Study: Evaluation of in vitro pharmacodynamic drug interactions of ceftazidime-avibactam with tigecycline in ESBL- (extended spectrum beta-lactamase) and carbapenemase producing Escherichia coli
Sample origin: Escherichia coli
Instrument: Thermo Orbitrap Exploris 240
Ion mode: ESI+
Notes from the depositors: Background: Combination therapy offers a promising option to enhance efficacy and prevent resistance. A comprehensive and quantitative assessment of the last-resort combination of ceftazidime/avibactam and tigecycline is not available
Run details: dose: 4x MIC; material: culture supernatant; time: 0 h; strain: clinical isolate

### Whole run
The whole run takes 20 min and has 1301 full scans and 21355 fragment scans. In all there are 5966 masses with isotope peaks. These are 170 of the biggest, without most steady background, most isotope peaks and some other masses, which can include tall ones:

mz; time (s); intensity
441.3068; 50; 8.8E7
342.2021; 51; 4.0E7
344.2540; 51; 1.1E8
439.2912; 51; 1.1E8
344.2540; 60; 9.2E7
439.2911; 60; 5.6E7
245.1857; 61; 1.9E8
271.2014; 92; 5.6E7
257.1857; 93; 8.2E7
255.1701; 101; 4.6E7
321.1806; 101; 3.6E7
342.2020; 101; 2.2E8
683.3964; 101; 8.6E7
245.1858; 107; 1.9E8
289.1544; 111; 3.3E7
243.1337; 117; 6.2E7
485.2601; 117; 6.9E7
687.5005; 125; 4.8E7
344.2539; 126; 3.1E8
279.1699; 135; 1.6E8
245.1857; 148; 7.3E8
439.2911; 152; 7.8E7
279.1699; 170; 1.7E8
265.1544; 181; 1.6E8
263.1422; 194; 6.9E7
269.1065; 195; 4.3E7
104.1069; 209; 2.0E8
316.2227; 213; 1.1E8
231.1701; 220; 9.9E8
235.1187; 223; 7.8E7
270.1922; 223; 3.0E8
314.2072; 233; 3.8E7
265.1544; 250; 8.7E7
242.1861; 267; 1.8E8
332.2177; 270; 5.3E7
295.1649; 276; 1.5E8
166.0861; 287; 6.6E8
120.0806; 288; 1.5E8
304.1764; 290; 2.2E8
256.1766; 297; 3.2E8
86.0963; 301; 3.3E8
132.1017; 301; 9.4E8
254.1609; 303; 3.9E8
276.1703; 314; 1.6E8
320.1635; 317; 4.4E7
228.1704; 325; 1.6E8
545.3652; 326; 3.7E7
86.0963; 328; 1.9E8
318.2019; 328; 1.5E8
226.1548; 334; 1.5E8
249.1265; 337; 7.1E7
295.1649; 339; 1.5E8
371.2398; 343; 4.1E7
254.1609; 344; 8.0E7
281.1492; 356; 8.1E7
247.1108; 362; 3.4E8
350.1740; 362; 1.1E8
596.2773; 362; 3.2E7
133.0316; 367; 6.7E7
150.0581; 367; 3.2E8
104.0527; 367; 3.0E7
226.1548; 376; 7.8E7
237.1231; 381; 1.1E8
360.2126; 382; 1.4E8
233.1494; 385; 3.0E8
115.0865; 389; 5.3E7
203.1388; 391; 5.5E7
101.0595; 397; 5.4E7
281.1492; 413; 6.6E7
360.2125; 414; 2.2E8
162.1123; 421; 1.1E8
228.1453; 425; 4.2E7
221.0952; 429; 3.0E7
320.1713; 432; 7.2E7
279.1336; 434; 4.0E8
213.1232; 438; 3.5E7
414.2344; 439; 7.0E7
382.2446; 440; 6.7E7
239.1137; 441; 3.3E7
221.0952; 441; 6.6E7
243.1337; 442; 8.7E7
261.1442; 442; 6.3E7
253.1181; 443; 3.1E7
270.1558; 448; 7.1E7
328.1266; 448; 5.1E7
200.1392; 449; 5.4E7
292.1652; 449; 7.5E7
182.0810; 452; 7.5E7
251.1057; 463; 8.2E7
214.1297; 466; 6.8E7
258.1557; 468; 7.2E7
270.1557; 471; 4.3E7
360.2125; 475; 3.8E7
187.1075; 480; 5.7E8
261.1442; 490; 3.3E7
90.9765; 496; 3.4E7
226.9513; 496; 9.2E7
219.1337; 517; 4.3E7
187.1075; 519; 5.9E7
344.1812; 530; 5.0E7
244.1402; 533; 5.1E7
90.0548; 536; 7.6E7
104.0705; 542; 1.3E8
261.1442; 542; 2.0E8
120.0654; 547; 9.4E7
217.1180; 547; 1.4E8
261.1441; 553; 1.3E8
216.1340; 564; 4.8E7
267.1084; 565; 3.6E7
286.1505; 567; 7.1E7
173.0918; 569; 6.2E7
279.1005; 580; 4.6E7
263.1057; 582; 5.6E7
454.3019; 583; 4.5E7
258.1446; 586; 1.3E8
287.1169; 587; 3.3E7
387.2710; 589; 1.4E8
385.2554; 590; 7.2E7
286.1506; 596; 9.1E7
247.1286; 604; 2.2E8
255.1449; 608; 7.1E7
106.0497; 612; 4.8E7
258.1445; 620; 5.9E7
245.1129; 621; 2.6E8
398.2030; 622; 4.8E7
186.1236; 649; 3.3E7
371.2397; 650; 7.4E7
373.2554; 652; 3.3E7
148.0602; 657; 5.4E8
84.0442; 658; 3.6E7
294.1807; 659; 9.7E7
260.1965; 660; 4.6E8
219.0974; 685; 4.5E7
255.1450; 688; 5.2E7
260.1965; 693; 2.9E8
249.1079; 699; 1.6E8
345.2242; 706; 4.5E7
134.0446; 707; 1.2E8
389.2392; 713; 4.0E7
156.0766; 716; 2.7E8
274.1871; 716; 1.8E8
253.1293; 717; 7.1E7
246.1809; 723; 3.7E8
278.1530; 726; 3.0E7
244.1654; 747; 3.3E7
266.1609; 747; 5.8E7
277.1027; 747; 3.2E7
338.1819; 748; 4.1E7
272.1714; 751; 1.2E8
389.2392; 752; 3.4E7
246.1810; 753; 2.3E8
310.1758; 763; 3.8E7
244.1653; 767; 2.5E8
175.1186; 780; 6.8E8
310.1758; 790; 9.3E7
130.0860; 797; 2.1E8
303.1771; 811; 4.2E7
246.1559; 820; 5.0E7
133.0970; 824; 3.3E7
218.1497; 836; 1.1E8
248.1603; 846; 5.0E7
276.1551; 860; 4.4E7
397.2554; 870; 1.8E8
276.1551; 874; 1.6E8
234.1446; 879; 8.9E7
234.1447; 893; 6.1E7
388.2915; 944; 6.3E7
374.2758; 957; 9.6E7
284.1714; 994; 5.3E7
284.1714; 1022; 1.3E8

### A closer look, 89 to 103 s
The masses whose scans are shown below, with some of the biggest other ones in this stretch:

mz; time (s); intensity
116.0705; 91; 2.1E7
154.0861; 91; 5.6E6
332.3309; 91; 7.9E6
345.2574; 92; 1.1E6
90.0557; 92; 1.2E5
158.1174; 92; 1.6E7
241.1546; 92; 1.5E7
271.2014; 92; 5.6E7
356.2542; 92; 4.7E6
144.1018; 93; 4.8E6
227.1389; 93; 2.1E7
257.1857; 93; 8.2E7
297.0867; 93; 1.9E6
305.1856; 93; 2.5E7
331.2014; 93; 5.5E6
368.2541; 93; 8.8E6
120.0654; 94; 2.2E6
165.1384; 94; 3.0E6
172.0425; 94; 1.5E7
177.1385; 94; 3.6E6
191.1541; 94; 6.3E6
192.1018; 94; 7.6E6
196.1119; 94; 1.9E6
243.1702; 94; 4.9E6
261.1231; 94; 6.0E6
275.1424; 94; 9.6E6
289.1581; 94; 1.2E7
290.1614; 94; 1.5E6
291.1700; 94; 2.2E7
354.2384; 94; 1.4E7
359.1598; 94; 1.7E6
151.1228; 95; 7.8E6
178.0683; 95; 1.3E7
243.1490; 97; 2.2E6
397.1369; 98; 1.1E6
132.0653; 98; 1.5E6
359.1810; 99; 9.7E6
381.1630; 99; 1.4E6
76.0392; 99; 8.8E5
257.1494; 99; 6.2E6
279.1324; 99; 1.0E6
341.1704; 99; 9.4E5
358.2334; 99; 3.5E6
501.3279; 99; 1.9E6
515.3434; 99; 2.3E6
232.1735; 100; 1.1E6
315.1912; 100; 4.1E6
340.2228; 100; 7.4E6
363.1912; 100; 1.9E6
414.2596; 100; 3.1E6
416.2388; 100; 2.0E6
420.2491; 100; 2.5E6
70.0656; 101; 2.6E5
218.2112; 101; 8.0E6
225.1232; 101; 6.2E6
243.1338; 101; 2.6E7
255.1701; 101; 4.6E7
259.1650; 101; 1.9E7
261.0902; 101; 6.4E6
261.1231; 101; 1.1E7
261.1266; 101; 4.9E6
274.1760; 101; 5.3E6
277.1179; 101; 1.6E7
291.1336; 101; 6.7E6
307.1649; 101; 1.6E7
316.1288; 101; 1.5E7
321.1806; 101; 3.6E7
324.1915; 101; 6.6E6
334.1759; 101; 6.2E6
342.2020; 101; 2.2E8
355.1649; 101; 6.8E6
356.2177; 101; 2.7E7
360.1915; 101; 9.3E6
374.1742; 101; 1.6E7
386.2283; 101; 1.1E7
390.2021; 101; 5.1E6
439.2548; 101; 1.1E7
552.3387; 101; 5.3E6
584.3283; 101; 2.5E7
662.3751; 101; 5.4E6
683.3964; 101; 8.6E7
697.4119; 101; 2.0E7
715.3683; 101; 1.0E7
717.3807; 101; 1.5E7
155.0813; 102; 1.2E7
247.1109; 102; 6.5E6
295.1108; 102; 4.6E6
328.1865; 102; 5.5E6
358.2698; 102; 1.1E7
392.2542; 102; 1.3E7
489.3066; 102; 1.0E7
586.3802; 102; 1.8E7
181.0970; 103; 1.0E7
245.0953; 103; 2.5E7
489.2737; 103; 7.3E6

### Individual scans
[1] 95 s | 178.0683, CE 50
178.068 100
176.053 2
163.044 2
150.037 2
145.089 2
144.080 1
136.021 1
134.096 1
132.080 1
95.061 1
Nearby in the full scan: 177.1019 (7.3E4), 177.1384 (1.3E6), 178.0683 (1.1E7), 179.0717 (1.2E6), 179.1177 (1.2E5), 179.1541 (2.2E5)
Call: Ion formula C10H12NS+; adduct and structure open. Confidence 0.98.
Annotated peaks: m/z 132.080 C9H10N+; m/z 134.096 C9H12N+; m/z 136.021 C7H6NS+; m/z 144.080 C10H10N+; m/z 145.089 C10H11N+•; m/z 150.037 C8H8NS+; m/z 163.044 C9H9NS+•; m/z 178.068 C10H12NS+ (precursor)

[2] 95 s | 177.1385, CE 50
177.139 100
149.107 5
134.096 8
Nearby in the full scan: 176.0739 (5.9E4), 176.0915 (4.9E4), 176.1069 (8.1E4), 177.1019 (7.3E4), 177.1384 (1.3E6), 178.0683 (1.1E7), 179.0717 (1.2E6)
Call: Ion C11H17N2+, likely [M+H]+ of C11H16N2; structure open. Confidence 0.86.
Annotated peaks: m/z 134.096 C9H12N+; m/z 149.107 C9H13N2+; m/z 177.139 C11H17N2+ (precursor)

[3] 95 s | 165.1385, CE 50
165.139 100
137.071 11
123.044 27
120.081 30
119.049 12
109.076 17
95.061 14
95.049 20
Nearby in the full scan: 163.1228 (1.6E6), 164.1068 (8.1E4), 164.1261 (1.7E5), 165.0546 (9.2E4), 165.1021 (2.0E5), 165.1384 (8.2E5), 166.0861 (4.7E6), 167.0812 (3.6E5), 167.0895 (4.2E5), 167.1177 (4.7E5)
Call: Ion formula probably C10H17N2+.

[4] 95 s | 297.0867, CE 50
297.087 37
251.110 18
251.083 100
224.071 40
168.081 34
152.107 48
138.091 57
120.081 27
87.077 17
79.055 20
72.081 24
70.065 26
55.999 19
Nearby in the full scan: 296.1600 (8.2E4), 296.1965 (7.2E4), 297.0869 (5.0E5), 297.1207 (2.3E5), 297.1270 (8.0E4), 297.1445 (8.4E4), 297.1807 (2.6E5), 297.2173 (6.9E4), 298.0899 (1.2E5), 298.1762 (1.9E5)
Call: Ion C16H13N2O4+, likely [M+H]+ of C16H12N2O4; structure open. The spectrum may be mixed.

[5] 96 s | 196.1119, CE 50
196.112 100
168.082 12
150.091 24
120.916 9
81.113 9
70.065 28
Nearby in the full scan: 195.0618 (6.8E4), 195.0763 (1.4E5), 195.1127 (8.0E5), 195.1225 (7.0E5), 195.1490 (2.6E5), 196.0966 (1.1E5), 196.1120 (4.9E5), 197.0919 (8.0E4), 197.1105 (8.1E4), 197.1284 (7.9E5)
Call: Ion formula probably C14H14N+.

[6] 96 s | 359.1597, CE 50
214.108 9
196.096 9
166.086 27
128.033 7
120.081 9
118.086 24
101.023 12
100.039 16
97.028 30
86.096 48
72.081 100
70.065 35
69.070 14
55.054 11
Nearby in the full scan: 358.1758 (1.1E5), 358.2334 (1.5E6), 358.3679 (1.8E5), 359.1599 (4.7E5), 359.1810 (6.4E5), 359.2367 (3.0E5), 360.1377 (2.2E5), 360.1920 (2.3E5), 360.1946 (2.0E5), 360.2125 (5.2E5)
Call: Ion C19H23N2O5+, likely [M+H]+ of C19H22N2O5; structure open. This scan alone may not settle the call. Confidence 0.89. The spectrum may be mixed.
Annotated peaks: m/z 55.054 C4H7+; m/z 69.070 C5H9+; m/z 70.065 C4H8N+; m/z 72.081 C4H10N+; m/z 86.096 C5H12N+; m/z 97.028 C5H5O2+; m/z 100.039 C4H6NO2+; m/z 101.023 C4H5O3+; m/z 118.086 C5H12NO2+; m/z 120.081 C8H10N+; m/z 128.033 C5H6NO3+; m/z 166.086 C9H12NO2+; m/z 196.096 C10H14NO3+; m/z 214.108 C10H16NO4+

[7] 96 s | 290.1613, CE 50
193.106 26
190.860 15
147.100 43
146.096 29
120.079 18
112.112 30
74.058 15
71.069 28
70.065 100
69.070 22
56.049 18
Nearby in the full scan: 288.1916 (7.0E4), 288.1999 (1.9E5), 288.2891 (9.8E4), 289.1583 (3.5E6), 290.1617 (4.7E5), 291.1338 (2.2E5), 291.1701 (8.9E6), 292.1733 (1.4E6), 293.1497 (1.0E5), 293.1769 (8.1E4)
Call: Ion C13H25N2O3S+, likely [M+H]+ of C13H24N2O3S; structure open. The selected precursor is its M+1 isotope peak. Confidence 0.73.

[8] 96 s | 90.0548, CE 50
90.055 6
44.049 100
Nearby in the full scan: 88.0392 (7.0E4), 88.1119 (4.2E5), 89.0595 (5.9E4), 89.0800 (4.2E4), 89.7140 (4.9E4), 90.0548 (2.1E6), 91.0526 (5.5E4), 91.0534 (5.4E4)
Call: Tentatively Alanine, CC(N)C(=O)O (C3H7NO2, [M+H]+). Confidence 0.51.
Annotated peaks: m/z 44.049 C2H6N+; m/z 90.055 C3H8NO2+ (precursor)
Ranked candidates for C3H7NO2 [M+H]+: Alanine, CC(N)C(=O)O: 51%; Sarcosine, CNCC(=O)O: 13%; something else: 36%

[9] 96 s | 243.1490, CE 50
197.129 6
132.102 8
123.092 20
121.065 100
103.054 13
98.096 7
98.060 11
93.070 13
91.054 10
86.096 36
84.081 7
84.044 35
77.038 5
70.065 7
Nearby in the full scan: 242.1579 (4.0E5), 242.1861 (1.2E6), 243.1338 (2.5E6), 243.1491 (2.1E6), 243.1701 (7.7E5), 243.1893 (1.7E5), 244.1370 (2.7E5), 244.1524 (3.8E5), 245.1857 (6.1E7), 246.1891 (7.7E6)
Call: Ion formula C15H19N2O+; adduct and structure open. Confidence 0.99.
Annotated peaks: m/z 70.065 C4H8N+; m/z 77.038 C6H5+; m/z 84.044 C4H6NO+; m/z 84.081 C5H10N+; m/z 86.096 C5H12N+; m/z 91.054 C7H7+; m/z 93.070 C7H9+; m/z 98.060 C5H8NO+; m/z 98.096 C6H12N+; m/z 103.054 C8H7+; m/z 121.065 C8H9O+; m/z 123.092 C7H11N2+

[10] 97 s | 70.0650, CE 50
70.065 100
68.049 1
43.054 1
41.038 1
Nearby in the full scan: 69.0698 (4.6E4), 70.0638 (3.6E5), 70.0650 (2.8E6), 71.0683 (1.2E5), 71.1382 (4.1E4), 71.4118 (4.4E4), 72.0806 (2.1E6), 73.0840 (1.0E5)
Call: Ion formula C4H8N+; adduct and structure open. Confidence 0.99.
Annotated peaks: m/z 41.038 C3H5+; m/z 43.054 C3H7+; m/z 70.065 C4H8N+ (precursor)

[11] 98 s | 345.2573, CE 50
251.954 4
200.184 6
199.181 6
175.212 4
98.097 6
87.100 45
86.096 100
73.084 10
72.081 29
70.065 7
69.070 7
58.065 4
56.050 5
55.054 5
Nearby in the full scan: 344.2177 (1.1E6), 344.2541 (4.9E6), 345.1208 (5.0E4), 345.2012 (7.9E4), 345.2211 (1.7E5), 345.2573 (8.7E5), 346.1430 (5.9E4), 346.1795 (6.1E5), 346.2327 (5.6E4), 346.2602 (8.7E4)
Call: [M+H]+ of C17H33N3O4; a weak lead is Leu-Ile-Val, CCC(C)C(NC(=O)C(N)CC(C)C)C(=O)NC(C(=O)O)C(C)C or something close to it. The selected precursor is its M+1 isotope peak. Confidence 0.51.

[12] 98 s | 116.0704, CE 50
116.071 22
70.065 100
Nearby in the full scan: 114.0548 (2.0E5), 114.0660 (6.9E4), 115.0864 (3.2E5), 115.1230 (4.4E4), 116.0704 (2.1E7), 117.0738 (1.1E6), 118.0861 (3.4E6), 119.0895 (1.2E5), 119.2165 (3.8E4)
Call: Ion C5H10NO2+, likely [M+H]+ of C5H9NO2; structure open. Confidence 0.78. Class: Carboxylic acids and derivatives. This scan alone may not settle the call.
Annotated peaks: m/z 70.065 C4H8N+; m/z 116.071 C5H10NO2+ (precursor)
Ranked candidates for C5H9NO2 [M+H]+: Proline, O=C(O)C1CCCN1: 33%; something else: 67%

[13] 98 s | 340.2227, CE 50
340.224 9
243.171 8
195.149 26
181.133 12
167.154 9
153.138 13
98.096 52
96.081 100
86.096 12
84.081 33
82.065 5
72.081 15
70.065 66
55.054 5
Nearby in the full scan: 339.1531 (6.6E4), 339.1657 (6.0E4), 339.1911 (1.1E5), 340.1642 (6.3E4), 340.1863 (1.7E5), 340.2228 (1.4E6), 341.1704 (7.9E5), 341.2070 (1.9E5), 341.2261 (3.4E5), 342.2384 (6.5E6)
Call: Ion C17H30N3O4+, likely [M+H]+ of C17H29N3O4; structure open. Confidence 0.87.
Annotated peaks: m/z 55.054 C4H7+; m/z 70.065 C4H8N+; m/z 72.081 C4H10N+; m/z 82.065 C5H8N+; m/z 84.081 C5H10N+; m/z 86.096 C5H12N+; m/z 96.081 C6H10N+; m/z 98.096 C6H12N+; m/z 153.138 C9H17N2+; m/z 167.154 C10H19N2+; m/z 181.133 C10H17N2O+; m/z 195.149 C11H19N2O+; m/z 340.224 C17H30N3O4+ (precursor)

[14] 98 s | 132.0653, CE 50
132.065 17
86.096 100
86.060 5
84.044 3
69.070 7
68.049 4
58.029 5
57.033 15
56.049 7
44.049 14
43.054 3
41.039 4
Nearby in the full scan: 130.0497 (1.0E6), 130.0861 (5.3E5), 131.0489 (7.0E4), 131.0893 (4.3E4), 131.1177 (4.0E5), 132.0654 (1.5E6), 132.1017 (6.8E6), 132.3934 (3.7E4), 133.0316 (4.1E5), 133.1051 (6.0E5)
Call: Ion formula C5H10NO3+; adduct and structure open. Much of the strong signal is not assigned to this ion. The spectrum may be mixed.

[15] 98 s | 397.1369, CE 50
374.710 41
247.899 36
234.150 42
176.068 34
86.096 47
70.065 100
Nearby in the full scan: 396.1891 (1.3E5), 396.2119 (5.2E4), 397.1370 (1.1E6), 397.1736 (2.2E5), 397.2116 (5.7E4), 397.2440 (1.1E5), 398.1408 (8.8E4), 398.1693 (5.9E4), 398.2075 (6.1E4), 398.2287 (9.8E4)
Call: Ion C16H26KN2O7+, likely [M+K]+ of C16H26N2O7; structure open. Confidence 0.91. Class: Carboxylic acids and derivatives. This ion alone may not settle the call.
Annotated peaks: m/z 70.065 C4H8N+; m/z 86.096 C5H12N+

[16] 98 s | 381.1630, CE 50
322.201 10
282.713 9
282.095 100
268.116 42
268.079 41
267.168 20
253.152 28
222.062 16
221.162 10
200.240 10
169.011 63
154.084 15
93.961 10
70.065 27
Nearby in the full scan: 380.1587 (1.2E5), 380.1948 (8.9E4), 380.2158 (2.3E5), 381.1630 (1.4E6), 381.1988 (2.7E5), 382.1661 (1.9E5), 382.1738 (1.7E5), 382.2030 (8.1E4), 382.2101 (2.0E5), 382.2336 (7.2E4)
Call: Elutes with scan 15, and together they fit one molecule, C16H26N2O7, as [M+K]+ there and [M+Na]+ here. Going by this scan only: Tentative formulas, best first: C16H26N2NaO7+ 0.29. By mass alone: 70.065 C4H8N+.

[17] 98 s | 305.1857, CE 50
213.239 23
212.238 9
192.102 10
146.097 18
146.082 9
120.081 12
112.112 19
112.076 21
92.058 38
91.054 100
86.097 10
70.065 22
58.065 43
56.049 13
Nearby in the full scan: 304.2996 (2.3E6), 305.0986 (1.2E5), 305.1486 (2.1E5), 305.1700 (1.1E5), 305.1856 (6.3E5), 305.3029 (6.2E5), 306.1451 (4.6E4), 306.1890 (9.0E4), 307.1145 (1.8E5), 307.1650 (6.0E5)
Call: Ion formula probably C17H25N2O3+. This scan alone may not settle the call. Confidence 0.76. The spectrum may be mixed.
Annotated peaks: m/z 56.049 C3H6N+; m/z 58.065 C3H8N+; m/z 70.065 C4H8N+; m/z 86.097 C5H12N+; m/z 91.054 C7H7+; m/z 112.076 C6H10NO+; m/z 112.112 C7H14N+; m/z 120.081 C8H10N+; m/z 146.082 C6H12NO3+; m/z 146.097 C10H12N+; m/z 192.102 C11H14NO2+
Ranked candidates: Ethylaminobenzylmethylcarbonyl group, CCCCC(C(=O)O)N1CCNC(Cc2ccccc2)C1=O as [M+H]+: 16%; CC(C)CC(NCCNC(Cc1ccccc1)C(=O)O)C(=O)O as [M+H-H2O]+ (in silico): 3%; something else: 81%

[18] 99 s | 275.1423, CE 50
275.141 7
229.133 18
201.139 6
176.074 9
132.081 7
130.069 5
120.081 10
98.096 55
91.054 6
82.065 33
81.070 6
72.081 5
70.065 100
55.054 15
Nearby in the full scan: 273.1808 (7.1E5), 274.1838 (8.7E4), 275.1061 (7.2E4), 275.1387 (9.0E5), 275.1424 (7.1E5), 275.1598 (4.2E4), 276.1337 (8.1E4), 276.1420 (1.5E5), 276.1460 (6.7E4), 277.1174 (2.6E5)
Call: Ion C12H23N2O3S+, likely [M+H]+ of C12H22N2O3S; structure open. This scan alone may not settle the call. Confidence 0.73. The spectrum may be mixed.
Annotated peaks: m/z 55.054 C4H7+; m/z 70.065 C4H8N+; m/z 72.081 C4H10N+; m/z 81.070 C6H9+; m/z 82.065 C5H8N+; m/z 91.054 C7H7+; m/z 98.096 C6H12N+; m/z 120.081 C8H10N+; m/z 130.069 C6H12NS+; m/z 132.081 C9H10N+; m/z 176.074 C7H14NO2S+; m/z 275.141 C12H23N2O3S+ (precursor)

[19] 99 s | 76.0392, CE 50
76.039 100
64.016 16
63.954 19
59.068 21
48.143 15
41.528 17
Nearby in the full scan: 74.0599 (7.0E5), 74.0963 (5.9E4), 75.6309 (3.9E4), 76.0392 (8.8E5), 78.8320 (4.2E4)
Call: Ion formula probably C2H6NO2+.

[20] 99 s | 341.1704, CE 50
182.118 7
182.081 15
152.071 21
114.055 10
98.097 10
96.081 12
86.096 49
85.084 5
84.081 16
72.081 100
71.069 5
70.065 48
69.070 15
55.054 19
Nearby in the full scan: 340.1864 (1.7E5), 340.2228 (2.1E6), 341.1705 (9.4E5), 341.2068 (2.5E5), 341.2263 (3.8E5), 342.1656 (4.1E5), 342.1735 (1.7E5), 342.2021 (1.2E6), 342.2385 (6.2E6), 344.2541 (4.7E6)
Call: Ion formula probably C16H25N2O6+. Confidence 0.70.
Annotated peaks: m/z 55.054 C4H7+; m/z 69.070 C5H9+; m/z 70.065 C4H8N+; m/z 72.081 C4H10N+; m/z 84.081 C5H10N+; m/z 86.096 C5H12N+; m/z 96.081 C6H10N+; m/z 98.097 C6H12N+; m/z 114.055 C5H8NO2+; m/z 152.071 C8H10NO2+; m/z 182.081 C9H12NO3+; m/z 182.118 C10H16NO2+

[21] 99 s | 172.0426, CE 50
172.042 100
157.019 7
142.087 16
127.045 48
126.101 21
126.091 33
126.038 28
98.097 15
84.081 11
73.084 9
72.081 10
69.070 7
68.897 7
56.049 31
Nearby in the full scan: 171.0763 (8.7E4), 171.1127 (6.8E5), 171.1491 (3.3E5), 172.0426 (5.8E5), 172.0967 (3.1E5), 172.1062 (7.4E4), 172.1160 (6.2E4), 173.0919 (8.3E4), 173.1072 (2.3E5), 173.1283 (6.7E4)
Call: Ion formula probably C7H10NO2S+. Confidence 0.51.
Annotated peaks: m/z 56.049 C3H6N+; m/z 69.070 C5H9+; m/z 72.081 C4H10N+; m/z 84.081 C5H10N+; m/z 126.038 C6H8NS+; m/z 157.019 C6H7NO2S+•; m/z 172.042 C7H10NO2S+ (precursor)

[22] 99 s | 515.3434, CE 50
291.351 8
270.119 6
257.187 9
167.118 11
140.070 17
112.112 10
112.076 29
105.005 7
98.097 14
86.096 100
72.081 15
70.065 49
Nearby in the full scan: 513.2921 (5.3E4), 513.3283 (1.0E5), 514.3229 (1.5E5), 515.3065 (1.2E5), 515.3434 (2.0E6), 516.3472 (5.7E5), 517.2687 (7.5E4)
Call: By mass alone: 140.070 C7H10NO2+, 112.112 C7H14N+, 112.076 C6H10NO+, 98.097 C6H12N+, 86.096 C5H12N+, 72.081 C4H10N+, 70.065 C4H8N+.

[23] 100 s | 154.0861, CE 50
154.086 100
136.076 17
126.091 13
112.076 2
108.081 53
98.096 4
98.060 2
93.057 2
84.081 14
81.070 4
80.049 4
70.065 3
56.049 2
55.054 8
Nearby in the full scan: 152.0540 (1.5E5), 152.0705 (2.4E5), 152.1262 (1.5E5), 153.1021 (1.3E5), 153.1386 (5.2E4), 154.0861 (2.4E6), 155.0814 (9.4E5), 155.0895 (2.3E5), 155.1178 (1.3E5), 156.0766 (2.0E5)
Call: Ion C8H12NO2+, likely [M+H]+ of C8H11NO2; structure open. Confidence 0.70.
Annotated peaks: m/z 55.054 C4H7+; m/z 56.049 C3H6N+; m/z 70.065 C4H8N+; m/z 80.049 C5H6N+; m/z 81.070 C6H9+; m/z 84.081 C5H10N+; m/z 98.096 C6H12N+; m/z 108.081 C7H10N+; m/z 126.091 C7H12NO+; m/z 136.076 C8H10NO+; m/z 154.086 C8H12NO2+ (precursor)
Ranked candidates for C8H11NO2 [M+H]+: 6,7,8,8a-tetrahydro-5H-indolizine-1,3-dione, O=C1CC(=O)N2CCCCC12: 10%; something else: 90%

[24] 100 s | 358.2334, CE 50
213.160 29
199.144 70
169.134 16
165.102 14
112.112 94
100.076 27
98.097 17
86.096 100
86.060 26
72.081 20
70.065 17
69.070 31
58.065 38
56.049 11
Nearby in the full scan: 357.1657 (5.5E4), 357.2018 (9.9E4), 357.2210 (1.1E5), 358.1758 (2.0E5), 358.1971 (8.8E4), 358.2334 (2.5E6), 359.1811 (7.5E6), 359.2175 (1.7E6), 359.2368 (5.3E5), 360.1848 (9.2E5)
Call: Ion C17H32N3O5+, likely [M+H]+ of C17H31N3O5; structure open. Confidence 0.82.
Annotated peaks: m/z 56.049 C3H6N+; m/z 58.065 C3H8N+; m/z 69.070 C5H9+; m/z 70.065 C4H8N+; m/z 72.081 C4H10N+; m/z 86.060 C4H8NO+; m/z 86.096 C5H12N+; m/z 98.097 C6H12N+; m/z 100.076 C5H10NO+; m/z 112.112 C7H14N+; m/z 165.102 C9H13N2O+; m/z 169.134 C9H17N2O+; m/z 199.144 C10H19N2O2+; m/z 213.160 C11H21N2O2+

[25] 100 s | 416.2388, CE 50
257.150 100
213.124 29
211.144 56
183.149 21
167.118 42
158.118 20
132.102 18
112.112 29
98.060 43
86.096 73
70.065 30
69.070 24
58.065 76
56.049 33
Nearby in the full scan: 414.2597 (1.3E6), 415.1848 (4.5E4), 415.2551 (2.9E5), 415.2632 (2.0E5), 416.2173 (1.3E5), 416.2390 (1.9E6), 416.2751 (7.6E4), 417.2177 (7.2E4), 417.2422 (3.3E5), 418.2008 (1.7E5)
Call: Ion formula probably C19H34N3O7+. Confidence 0.55.
Annotated peaks: m/z 56.049 C3H6N+; m/z 58.065 C3H8N+; m/z 69.070 C5H9+; m/z 70.065 C4H8N+; m/z 86.096 C5H12N+; m/z 98.060 C5H8NO+; m/z 112.112 C7H14N+; m/z 132.102 C6H14NO2+; m/z 158.118 C8H16NO2+; m/z 167.118 C9H15N2O+; m/z 183.149 C10H19N2O+; m/z 211.144 C11H19N2O2+; m/z 213.124 C10H17N2O3+; m/z 257.150 C12H21N2O4+

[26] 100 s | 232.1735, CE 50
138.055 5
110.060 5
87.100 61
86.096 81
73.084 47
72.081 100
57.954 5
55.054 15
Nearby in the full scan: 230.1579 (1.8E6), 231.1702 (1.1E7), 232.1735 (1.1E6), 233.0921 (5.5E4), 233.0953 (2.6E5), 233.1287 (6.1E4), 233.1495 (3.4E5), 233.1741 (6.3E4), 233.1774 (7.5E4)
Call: [M+H]+ of C11H22N2O3; a weak lead is ValylIsoleucine, CCC(C)C(NC(=O)C(N)C(C)C)C(=O)O or something close to it. The selected precursor is its M+1 isotope peak. Confidence 0.51.

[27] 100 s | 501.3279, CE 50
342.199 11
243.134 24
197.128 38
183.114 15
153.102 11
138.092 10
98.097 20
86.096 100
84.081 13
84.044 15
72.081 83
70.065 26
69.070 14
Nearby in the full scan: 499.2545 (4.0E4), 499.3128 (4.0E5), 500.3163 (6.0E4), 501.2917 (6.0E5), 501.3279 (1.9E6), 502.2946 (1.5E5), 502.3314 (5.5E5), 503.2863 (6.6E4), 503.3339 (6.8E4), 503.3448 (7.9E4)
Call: Tentative formulas, best first: C24H45N4O7+ 0.36. By mass alone: 153.102 C8H13N2O+, 138.092 C8H12NO+, 98.097 C6H12N+, 86.096 C5H12N+, 84.081 C5H10N+, 84.044 C4H6NO+, 72.081 C4H10N+, 70.065 C4H8N+, 69.070 C5H9+.

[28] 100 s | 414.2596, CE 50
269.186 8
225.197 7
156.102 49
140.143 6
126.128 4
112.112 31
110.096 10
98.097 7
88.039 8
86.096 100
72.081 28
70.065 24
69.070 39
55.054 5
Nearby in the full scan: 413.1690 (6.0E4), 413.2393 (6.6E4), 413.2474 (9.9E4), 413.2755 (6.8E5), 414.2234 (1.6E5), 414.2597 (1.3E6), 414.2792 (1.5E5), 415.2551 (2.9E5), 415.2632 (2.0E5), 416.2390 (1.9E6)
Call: Ion formula probably C20H36N3O6+. Confidence 0.69.
Annotated peaks: m/z 55.054 C4H7+; m/z 69.070 C5H9+; m/z 70.065 C4H8N+; m/z 72.081 C4H10N+; m/z 86.096 C5H12N+; m/z 88.039 C3H6NO2+; m/z 98.097 C6H12N+; m/z 110.096 C7H12N+; m/z 112.112 C7H14N+; m/z 126.128 C8H16N+; m/z 140.143 C9H18N+; m/z 156.102 C8H14NO2+; m/z 225.197 C13H25N2O+; m/z 269.186 C14H25N2O3+

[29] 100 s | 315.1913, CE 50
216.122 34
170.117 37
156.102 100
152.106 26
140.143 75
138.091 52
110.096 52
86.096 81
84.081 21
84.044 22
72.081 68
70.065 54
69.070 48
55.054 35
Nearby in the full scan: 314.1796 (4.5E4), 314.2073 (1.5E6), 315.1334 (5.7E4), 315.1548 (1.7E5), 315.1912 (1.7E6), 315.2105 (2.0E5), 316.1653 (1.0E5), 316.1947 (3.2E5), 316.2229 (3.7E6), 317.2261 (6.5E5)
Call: Ion formula probably C15H27N2O5+. Confidence 0.65.
Annotated peaks: m/z 55.054 C4H7+; m/z 69.070 C5H9+; m/z 70.065 C4H8N+; m/z 72.081 C4H10N+; m/z 84.044 C4H6NO+; m/z 84.081 C5H10N+; m/z 86.096 C5H12N+; m/z 110.096 C7H12N+; m/z 138.091 C8H12NO+; m/z 140.143 C9H18N+; m/z 152.106 C9H14NO+; m/z 156.102 C8H14NO2+; m/z 170.117 C9H16NO2+; m/z 216.122 C10H18NO4+

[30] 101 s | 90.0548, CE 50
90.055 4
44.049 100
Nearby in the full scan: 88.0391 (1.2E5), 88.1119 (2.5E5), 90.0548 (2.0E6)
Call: Ion C3H8NO2+, likely [M+H]+ of C3H7NO2; structure open. Confidence 0.83.
Annotated peaks: m/z 44.049 C2H6N+; m/z 90.055 C3H8NO2+ (precursor)
Ranked candidates for C3H7NO2 [M+H]+: Alanine, CC(N)C(=O)O: 34%; Sarcosine, CNCC(=O)O: 4%; beta-Alanine, NCCC(=O)O: 3%; something else: 59%

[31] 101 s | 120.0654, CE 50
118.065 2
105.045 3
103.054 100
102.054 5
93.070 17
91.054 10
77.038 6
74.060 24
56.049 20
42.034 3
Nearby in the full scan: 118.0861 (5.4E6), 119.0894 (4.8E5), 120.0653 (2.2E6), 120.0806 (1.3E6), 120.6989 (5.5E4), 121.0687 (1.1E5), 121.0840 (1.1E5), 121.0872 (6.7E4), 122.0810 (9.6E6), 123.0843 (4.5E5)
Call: Ion formula C4H10NO3+; adduct and structure open.

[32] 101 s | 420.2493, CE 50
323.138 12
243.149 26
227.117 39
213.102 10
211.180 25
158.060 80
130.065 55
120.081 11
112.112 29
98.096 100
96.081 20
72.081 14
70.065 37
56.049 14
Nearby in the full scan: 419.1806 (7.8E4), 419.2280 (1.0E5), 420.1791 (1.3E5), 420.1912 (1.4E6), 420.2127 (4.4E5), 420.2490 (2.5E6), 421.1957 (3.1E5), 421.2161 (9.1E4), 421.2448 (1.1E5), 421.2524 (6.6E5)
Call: Tentative formulas, best first: C22H34N3O5+ 0.48. By mass alone: 130.065 C9H8N+, 120.081 C8H10N+, 112.112 C7H14N+, 98.096 C6H12N+, 96.081 C6H10N+, 72.081 C4H10N+, 70.065 C4H8N+, 56.049 C3H6N+.

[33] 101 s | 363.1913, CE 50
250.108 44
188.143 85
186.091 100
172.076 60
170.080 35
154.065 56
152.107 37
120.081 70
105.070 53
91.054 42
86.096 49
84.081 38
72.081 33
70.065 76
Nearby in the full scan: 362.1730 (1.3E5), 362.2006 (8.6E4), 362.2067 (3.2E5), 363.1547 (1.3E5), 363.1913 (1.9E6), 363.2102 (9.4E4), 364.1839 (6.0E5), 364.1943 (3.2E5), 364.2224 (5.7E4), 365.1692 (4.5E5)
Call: Ion formula probably C19H27N2O5+. Confidence 0.82.
Annotated peaks: m/z 70.065 C4H8N+; m/z 72.081 C4H10N+; m/z 84.081 C5H10N+; m/z 86.096 C5H12N+; m/z 91.054 C7H7+; m/z 105.070 C8H9+; m/z 120.081 C8H10N+; m/z 152.107 C9H14NO+; m/z 154.065 C11H8N+; m/z 172.076 C11H10NO+; m/z 186.091 C12H12NO+; m/z 188.143 C13H18N+; m/z 250.108 C13H16NO4+

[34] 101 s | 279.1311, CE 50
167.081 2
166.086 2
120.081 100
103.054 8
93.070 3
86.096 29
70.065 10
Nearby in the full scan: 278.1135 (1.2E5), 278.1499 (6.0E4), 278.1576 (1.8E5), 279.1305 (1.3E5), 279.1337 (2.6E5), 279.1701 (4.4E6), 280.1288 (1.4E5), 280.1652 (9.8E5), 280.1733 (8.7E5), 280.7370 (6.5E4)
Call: Ion C12H20N2NaO4+, likely [M+Na]+ of C12H20N2O4; structure open. This ion alone may not settle the call. Confidence 0.77. The spectrum may be mixed.
Annotated peaks: m/z 70.065 C4H8N+; m/z 86.096 C5H12N+; m/z 103.054 C8H7+; m/z 120.081 C8H10N+

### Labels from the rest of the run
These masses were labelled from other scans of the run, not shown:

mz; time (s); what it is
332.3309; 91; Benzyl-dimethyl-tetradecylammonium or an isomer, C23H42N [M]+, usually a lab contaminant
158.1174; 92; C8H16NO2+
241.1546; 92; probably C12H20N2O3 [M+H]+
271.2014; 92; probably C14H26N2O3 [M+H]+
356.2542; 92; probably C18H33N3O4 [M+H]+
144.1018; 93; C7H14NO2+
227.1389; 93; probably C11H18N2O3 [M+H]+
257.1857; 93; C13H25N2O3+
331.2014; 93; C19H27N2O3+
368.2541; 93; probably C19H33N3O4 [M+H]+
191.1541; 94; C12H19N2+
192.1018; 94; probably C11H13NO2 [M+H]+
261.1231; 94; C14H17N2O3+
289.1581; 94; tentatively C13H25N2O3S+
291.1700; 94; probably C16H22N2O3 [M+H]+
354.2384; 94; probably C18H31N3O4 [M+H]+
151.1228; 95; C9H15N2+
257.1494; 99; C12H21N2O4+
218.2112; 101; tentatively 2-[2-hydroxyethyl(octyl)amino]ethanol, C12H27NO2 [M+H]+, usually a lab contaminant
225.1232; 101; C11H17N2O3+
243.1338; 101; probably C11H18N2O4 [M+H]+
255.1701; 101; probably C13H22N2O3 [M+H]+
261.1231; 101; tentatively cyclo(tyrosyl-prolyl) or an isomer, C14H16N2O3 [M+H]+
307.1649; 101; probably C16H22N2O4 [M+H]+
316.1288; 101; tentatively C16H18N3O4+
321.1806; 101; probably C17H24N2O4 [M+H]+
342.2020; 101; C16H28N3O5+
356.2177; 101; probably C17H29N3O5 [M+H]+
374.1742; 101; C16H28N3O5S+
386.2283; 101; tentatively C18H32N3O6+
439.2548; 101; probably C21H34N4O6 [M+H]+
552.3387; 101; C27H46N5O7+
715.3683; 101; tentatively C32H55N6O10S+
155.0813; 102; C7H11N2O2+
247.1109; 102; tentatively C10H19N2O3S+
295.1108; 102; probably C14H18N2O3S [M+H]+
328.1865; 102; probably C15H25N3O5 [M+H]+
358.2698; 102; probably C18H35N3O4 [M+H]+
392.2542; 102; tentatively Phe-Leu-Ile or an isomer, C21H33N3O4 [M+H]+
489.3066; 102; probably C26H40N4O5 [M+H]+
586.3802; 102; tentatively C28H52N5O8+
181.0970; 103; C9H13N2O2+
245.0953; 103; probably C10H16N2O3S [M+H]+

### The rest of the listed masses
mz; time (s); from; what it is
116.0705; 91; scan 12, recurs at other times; probably C5H9NO2 [M+H]+ (perhaps background, or a peak's tail)
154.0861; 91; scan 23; probably C8H11NO2 [M+H]+
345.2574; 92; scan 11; perhaps an isotope peak of C17H34N3O4+
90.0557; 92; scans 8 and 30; tentatively Alanine, C3H7NO2 [M+H]+
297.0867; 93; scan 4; probably C16H12N2O4 [M+H]+ (the spectrum may be mixed)
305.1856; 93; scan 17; tentatively C17H25N2O3+ (the spectrum may be mixed)
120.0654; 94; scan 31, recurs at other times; probably C4H10NO3+ (perhaps background, or a peak's tail)
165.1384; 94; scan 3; tentatively C10H17N2+
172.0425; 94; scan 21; tentatively C7H10NO2S+
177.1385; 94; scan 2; probably C11H16N2 [M+H]+
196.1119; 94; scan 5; tentatively C14H14N+
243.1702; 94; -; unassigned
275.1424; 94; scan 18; probably C12H22N2O3S [M+H]+ (the spectrum may be mixed)
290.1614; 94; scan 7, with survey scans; probably an isotope peak of 289.1581
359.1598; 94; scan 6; probably C19H22N2O5 [M+H]+ (the spectrum may be mixed)
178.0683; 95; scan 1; C10H12NS+
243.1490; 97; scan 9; C15H19N2O+
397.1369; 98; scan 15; probably C16H26N2O7 [M+K]+
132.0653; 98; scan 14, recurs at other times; probably C5H10NO3+ (the spectrum may be mixed) (perhaps background, or a peak's tail)
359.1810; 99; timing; probably [M+H]+ of the molecule that gives 397.1369 (C16H26N2O7)
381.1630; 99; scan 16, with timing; probably [M+Na]+ of the molecule that gives 397.1369 (C16H26N2O7)
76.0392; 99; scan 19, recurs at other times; tentatively C2H6NO2+ (perhaps background, or a peak's tail)
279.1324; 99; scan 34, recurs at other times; probably C12H20N2O4 [M+Na]+ (the spectrum may be mixed) (perhaps background, or a peak's tail)
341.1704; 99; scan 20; tentatively C16H25N2O6+
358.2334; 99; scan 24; probably C17H31N3O5 [M+H]+
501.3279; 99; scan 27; unassigned
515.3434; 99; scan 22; unassigned
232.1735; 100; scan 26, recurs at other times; perhaps an isotope peak of C11H23N2O3+ (perhaps background, or a peak's tail)
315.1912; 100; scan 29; tentatively C15H27N2O5+
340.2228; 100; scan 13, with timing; probably [M+H-H2O]+ of the molecule that gives 358.2334 (C17H31N3O5)
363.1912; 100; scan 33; tentatively C19H27N2O5+
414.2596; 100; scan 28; tentatively C20H36N3O6+
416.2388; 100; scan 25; tentatively C19H34N3O7+
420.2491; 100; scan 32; unassigned
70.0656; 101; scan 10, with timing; C4H8N+, probably an in-source fragment of the molecule that gives 315.1912 (tentatively C15H27N2O5+)
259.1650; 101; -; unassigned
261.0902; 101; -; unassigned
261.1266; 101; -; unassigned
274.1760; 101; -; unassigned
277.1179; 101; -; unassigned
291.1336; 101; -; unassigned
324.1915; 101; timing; probably [M+H-H2O]+ of the molecule that gives 342.2020 (C16H27N3O5)
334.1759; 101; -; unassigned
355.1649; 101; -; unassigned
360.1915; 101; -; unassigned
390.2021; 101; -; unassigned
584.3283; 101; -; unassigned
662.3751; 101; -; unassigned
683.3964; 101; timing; probably [2M+H]+ of the molecule that gives 342.2020 (C16H27N3O5)
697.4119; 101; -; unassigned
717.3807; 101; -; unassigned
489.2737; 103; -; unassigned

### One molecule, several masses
- At 98 s, 3 masses probably come from one molecule, C16H26N2O7: 397.1369 [M+K]+, 359.1810 [M+H]+ and 381.1630 [M+Na]+.
- At 99 s, 2 masses probably come from one molecule, C17H31N3O5: 358.2334 [M+H]+ and 340.2228 [M+H-H2O]+.
- At 101 s, 3 masses probably come from one molecule, C16H27N3O5: 342.2020 [M+H]+, 324.1915 [M+H-H2O]+ and 683.3964 [2M+H]+.